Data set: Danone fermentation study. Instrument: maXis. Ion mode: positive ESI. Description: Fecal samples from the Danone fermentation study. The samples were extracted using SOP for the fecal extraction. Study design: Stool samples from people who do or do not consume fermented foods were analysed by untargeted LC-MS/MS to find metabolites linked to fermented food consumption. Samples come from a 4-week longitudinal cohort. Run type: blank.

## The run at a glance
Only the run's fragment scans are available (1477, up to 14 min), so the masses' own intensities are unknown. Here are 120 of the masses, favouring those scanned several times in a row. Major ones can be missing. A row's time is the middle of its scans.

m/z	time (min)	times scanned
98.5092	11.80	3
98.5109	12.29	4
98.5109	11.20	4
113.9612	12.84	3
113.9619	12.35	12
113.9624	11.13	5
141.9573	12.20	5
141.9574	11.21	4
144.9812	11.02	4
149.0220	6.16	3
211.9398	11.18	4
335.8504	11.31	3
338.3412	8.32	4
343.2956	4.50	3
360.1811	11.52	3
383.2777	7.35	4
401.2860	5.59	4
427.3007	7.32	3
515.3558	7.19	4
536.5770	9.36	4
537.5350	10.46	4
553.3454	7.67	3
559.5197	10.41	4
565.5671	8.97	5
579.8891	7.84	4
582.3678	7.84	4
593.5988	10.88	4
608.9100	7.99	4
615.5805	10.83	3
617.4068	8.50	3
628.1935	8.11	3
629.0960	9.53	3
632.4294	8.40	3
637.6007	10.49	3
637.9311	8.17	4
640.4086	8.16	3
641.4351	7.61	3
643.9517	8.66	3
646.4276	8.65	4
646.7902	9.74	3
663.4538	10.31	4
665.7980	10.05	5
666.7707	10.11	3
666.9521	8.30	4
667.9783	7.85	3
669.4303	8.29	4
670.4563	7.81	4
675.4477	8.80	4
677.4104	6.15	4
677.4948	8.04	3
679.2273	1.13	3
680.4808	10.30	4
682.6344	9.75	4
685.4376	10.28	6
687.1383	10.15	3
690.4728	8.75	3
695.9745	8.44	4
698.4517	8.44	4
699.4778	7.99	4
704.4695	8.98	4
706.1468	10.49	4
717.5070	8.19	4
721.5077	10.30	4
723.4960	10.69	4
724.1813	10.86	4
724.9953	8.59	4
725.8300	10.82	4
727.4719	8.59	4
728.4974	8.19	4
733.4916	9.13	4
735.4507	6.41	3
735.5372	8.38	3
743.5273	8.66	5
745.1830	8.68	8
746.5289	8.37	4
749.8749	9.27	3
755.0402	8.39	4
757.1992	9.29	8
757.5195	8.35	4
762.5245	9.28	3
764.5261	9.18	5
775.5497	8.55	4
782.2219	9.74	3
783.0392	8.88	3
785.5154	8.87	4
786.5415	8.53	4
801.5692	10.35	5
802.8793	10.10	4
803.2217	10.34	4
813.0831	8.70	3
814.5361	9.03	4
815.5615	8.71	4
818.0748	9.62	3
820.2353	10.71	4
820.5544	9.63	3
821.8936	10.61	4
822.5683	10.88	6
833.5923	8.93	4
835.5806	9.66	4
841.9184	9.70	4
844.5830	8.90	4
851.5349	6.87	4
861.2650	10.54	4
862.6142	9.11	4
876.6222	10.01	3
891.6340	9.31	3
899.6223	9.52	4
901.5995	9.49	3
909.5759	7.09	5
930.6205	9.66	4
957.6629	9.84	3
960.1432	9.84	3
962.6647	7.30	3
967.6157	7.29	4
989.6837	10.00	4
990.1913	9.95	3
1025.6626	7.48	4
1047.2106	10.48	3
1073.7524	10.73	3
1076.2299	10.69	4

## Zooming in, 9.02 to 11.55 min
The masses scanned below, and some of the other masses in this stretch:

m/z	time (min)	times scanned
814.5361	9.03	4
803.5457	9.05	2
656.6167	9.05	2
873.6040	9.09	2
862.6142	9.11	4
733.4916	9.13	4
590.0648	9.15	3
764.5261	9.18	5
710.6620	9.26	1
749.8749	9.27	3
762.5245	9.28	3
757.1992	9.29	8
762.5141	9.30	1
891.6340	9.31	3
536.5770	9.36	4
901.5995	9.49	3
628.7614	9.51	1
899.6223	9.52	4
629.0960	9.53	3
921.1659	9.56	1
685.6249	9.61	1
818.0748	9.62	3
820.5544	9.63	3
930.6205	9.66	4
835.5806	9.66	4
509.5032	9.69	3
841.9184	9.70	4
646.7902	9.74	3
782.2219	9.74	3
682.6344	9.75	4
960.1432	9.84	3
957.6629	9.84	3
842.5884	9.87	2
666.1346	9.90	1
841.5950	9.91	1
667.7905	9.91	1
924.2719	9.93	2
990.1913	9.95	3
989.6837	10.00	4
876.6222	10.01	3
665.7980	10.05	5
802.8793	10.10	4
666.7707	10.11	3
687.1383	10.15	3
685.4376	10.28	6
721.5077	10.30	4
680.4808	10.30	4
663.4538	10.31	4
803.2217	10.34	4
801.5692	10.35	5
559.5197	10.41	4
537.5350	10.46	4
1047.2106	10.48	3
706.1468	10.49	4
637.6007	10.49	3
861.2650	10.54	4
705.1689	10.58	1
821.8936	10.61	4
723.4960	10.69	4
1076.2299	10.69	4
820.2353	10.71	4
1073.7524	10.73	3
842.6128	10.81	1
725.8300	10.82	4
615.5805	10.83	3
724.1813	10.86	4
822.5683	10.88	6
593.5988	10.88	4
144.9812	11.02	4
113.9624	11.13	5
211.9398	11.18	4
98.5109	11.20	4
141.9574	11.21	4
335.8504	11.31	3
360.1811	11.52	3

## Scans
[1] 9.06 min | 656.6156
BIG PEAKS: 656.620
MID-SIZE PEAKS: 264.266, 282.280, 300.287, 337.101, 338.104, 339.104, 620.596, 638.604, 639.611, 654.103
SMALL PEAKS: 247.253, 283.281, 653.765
Composition C40H82NO5+; not identified further. This scan alone may not settle the call.

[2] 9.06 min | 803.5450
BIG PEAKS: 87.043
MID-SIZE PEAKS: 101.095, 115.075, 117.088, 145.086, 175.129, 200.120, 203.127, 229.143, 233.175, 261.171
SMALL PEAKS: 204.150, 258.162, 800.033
Tentative composition C48H76NaO8+. This scan alone may not settle the call.
Peak assignments: 233.175 C12H25O4+; 229.143 C12H21O4+; 203.127 C10H19O4+; 200.120 C14H16O+•; 145.086 C7H13O3+; 115.075 C6H11O2+; 101.095 C6H13O+; 87.043 C4H7O2+

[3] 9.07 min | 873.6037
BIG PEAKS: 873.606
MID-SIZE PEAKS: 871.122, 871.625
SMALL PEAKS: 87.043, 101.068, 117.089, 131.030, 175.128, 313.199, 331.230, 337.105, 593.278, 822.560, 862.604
Low-mass fragments fit 87.043 C4H7O2+.

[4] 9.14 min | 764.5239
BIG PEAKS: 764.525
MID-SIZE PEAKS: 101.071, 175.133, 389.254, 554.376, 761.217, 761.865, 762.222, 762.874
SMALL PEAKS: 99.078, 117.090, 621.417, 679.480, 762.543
Tentative composition C43H75NO8P+. This scan alone may not settle the call.

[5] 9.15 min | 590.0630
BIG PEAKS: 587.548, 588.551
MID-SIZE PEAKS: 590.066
Reads as inorganic or metal-containing ion. This scan alone may not settle the call.

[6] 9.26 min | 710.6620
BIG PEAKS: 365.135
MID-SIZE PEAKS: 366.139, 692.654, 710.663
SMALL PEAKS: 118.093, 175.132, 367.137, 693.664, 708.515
Tentative composition C44H88NO5+. This scan alone may not settle the call.

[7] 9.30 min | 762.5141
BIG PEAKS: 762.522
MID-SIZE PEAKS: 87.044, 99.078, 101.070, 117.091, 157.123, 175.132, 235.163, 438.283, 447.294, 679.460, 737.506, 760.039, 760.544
Low-mass fragments fit 157.123 C9H17O2+, 101.070 C4H9N2O+, 87.044 C4H7O2+.

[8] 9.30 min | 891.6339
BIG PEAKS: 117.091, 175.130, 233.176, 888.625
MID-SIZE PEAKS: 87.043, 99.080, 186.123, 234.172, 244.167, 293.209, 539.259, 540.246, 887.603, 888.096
Low-mass fragments fit 87.043 C4H7O2+.

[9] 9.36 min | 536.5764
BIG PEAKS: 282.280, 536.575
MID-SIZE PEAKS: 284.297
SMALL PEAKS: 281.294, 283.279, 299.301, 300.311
Tentative composition C36H74NO+. This scan alone may not settle the call.
Peak assignments: 536.575 C36H74NO+ (precursor); 282.280 C18H36NO+
Ranked candidates for C36H73NO [M+H]+: N-octadecyloctadecanamide, CCCCCCCCCCCCCCCCCCNC(=O)CCCCCCCCCCCCCCCCC 0.15; N-octadecyloctadecan-1-imine oxide, CCCCCCCCCCCCCCCCCC=[N+]([O-])CCCCCCCCCCCCCCCCCC 0.04; something else 0.81

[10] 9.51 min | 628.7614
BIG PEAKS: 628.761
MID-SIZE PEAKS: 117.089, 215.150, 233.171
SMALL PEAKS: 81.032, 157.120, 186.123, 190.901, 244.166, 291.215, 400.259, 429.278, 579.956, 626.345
Reads as inorganic or metal-containing ion. This scan alone may not settle the call.

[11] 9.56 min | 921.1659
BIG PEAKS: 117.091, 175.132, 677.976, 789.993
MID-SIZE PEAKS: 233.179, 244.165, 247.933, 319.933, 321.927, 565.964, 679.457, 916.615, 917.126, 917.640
Low-mass fragments fit 117.091 C6H13O2+.

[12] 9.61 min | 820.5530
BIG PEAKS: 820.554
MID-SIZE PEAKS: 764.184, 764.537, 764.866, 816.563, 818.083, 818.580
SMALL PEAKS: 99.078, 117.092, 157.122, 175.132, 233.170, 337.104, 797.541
Low-mass fragments fit 117.092 C6H13O2+.

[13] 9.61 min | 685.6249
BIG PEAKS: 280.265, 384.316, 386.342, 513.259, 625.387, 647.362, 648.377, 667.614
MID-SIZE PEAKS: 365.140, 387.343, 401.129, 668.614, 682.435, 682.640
Tentative composition C44H81N2O3+.

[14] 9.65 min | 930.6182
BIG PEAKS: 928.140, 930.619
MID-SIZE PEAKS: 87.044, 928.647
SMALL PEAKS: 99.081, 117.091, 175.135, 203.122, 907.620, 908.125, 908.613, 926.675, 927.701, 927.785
Low-mass fragments fit 117.091 C6H13O2+, 99.081 C6H11O+, 87.044 C4H7O2+.

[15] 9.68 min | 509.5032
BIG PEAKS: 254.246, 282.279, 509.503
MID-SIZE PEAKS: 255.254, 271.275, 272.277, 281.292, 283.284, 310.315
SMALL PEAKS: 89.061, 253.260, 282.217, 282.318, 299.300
[M+H]+ of C32H64N2O2; a weak lead is N-[2-(tetradecanoylamino)ethyl]hexadecanamide, CCCCCCCCCCCCCCCC(=O)NCCNC(=O)CCCCCCCCCCCCC or something close to it. This scan alone may not settle the call.
Peak assignments: 509.503 C32H65N2O2+ (precursor); 282.279 C18H36NO+; 271.275 C16H35N2O+; 254.246 C16H32NO+

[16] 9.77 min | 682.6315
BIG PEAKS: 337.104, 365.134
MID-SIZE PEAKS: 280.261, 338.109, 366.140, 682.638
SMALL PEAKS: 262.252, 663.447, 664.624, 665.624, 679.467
Composition C42H84NO5+; not identified further.

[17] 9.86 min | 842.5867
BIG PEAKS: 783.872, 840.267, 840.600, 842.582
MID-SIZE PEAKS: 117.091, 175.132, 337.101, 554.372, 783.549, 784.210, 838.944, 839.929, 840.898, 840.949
Low-mass fragments fit 117.091 C6H13O2+.

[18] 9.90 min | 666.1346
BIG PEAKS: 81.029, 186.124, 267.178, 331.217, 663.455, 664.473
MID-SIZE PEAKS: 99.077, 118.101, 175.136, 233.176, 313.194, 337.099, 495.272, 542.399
Tentative composition C21H30N7O14P2+. This scan alone may not settle the call.

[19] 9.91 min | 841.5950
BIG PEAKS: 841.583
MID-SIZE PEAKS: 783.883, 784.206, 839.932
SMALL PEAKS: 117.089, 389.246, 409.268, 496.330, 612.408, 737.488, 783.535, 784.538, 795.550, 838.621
Losses from the precursor: C2H6O to 795.550.

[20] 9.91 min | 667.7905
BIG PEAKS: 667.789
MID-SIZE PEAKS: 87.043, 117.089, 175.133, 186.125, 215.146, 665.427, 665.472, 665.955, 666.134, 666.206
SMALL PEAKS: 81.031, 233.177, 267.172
Reads as inorganic or metal-containing ion. This scan alone may not settle the call.

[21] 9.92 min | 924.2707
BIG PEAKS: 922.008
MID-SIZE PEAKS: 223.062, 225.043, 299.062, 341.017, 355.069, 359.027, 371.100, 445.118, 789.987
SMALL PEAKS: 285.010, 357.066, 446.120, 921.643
Reads as siloxane background ion. This scan alone may not settle the call.

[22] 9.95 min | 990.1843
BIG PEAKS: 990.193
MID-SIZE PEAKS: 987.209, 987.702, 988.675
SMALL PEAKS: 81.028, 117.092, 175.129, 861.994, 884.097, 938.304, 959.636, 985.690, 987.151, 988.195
Low-mass fragments fit 117.092 C6H13O2+.

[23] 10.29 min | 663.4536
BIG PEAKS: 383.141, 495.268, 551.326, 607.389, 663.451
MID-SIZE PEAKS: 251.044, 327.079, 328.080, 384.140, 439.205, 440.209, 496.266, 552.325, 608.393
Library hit: Tris(2,4-di-tert-butylphenyl)phosphate; C42H63O4P; [M+H]+; CC(C)(C)c1ccc(OP(=O)(Oc2ccc(C(C)(C)C)cc2C(C)(C)C)Oc2ccc(C(C)(C)C)cc2C(C)(C)C)c(C(C)(C)C)c1. Compound class: Organic phosphoric acids and derivatives.
Peak assignments: 663.451 C42H64O4P+ (precursor); 607.389 C38H56O4P+; 551.326 C34H48O4P+; 495.268 C30H40O4P+; 440.209 C26H33O4P+•; 439.205 C26H32O4P+; 383.141 C22H24O4P+

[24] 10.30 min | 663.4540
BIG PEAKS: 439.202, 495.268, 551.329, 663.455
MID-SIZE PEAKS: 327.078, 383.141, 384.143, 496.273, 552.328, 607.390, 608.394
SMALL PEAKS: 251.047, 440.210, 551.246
[M+H]+ of Tris(2,4-di-tert-butylphenyl)phosphate (C42H63O4P); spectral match. CC(C)(C)c1ccc(OP(=O)(Oc2ccc(C(C)(C)C)cc2C(C)(C)C)Oc2ccc(C(C)(C)C)cc2C(C)(C)C)c(C(C)(C)C)c1.
Peak assignments: 663.455 C42H64O4P+ (precursor); 607.390 C38H56O4P+; 551.329 C34H48O4P+; 496.273 C30H41O4P+•; 495.268 C30H40O4P+; 440.210 C26H33O4P+•; 439.202 C26H32O4P+; 383.141 C22H24O4P+; 327.078 C18H16O4P+

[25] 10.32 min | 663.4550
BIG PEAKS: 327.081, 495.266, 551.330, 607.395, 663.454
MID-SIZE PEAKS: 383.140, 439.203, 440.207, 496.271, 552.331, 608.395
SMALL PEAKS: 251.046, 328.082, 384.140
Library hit: Tris(2,4-di-tert-butylphenyl)phosphate; C42H63O4P; [M+H]+; CC(C)(C)c1ccc(OP(=O)(Oc2ccc(C(C)(C)C)cc2C(C)(C)C)Oc2ccc(C(C)(C)C)cc2C(C)(C)C)c(C(C)(C)C)c1.
Peak assignments: 663.454 C42H64O4P+ (precursor); 551.330 C34H48O4P+; 495.266 C30H40O4P+; 439.203 C26H32O4P+; 383.140 C22H24O4P+

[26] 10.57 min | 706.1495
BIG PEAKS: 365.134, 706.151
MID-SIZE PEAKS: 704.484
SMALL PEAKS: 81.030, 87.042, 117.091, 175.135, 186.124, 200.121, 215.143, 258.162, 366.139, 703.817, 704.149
Formula only (level 4): C25H28FN5O18, [M+H]+.
Peak assignments: 706.151 C25H29FN5O18+ (precursor); 258.162 C12H21FN3O2+; 186.124 C8H16N3O2+; 175.135 C7H16FN4+; 117.091 C6H13O2+

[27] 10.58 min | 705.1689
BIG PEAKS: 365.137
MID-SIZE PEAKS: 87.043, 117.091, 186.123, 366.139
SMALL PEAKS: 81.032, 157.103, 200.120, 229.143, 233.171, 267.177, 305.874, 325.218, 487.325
Level 4: C27H30F2N4O16 | [M+H]+.
Peak assignments: 229.143 C12H21O4+; 186.123 C8H16N3O2+; 157.103 C9H14FO+; 117.091 C6H13O2+; 87.043 C4H7O2+

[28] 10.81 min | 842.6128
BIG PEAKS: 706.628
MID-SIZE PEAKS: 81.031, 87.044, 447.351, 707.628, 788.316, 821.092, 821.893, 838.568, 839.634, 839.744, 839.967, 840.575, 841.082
Low-mass fragments fit 87.044 C4H7O2+.

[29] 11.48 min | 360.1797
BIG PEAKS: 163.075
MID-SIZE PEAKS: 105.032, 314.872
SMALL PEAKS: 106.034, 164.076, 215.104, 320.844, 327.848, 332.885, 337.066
Composition C20H26NO5+; not identified further.
Peak assignments: 163.075 C10H11O2+

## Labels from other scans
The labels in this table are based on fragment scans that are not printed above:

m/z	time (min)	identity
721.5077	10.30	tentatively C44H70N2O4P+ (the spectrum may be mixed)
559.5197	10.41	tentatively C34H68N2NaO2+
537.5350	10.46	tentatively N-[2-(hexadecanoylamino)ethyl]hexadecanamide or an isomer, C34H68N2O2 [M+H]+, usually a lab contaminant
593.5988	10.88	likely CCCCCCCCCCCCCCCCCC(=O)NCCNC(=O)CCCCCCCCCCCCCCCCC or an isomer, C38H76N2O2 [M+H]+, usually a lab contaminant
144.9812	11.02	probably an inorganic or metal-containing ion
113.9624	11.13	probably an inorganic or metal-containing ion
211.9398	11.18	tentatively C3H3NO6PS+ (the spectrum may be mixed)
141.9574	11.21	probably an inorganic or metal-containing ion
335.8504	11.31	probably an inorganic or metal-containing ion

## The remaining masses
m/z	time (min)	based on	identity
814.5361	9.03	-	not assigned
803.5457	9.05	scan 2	tentatively C48H76NaO8+
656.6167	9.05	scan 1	probably C40H82NO5+
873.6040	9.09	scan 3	not assigned
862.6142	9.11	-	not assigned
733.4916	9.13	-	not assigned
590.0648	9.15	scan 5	probably an inorganic or metal-containing ion
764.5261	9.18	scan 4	tentatively C43H75NO8P+
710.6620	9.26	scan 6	tentatively C44H88NO5+
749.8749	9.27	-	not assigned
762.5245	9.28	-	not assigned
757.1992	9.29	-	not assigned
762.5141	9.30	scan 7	not assigned
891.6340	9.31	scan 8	not assigned
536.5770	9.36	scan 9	tentatively C36H74NO+
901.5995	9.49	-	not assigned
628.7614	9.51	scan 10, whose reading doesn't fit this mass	not assigned
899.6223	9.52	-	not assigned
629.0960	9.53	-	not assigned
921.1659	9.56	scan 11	not assigned
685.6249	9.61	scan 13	tentatively C44H81N2O3+
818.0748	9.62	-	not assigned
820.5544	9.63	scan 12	not assigned
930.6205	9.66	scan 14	not assigned
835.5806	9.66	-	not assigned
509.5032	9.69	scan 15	tentatively N-[2-(tetradecanoylamino)ethyl]hexadecanamide or an isomer, C32H64N2O2 [M+H]+, usually a lab contaminant
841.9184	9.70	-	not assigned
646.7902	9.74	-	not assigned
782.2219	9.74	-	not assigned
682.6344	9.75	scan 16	probably C42H84NO5+
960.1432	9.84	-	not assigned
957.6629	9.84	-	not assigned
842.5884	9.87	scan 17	not assigned
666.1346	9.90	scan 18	tentatively C21H30N7O14P2+
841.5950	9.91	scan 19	not assigned
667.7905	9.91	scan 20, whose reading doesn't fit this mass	not assigned
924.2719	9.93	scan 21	probably a siloxane background ion
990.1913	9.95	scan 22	not assigned
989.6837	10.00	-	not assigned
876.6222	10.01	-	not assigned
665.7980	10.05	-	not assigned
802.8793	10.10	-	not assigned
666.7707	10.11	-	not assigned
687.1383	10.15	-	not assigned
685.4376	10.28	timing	probably [M+Na]+ of the molecule that gives 663.4538 (putatively Tris(2,4-di-tert-butylphenyl)phosphate), usually a lab contaminant
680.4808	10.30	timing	probably [M+NH4]+ of the molecule that gives 663.4538 (putatively Tris(2,4-di-tert-butylphenyl)phosphate), usually a lab contaminant
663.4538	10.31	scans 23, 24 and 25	putatively Tris(2,4-di-tert-butylphenyl)phosphate, C42H63O4P [M+H]+, usually a lab contaminant
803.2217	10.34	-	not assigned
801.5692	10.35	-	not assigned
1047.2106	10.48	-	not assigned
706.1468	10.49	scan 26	probably C25H28FN5O18 [M+H]+
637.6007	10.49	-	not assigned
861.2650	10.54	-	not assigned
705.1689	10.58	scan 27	probably C27H30F2N4O16 [M+H]+
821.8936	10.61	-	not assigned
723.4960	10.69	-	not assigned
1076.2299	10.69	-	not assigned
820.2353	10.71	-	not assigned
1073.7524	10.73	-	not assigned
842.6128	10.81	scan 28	not assigned
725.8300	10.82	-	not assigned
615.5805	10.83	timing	probably [M+Na]+ of the molecule that gives 593.5988 (C38H76N2O2), usually a lab contaminant
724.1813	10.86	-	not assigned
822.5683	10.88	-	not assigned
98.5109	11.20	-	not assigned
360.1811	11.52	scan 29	C20H26NO5+

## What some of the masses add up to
- At 10.31 min, 3 masses probably come from one molecule, putatively Tris(2,4-di-tert-butylphenyl)phosphate (C42H63O4P), usually a lab contaminant: 663.4538 [M+H]+, 685.4376 [M+Na]+ and 680.4808 [M+NH4]+.
- At 10.88 min, 2 masses probably come from one molecule, likely CCCCCCCCCCCCCCCCCC(=O)NCCNC(=O)CCCCCCCCCCCCCCCCC or an isomer (C38H76N2O2), usually a lab contaminant: 593.5988 [M+H]+ and 615.5805 [M+Na]+.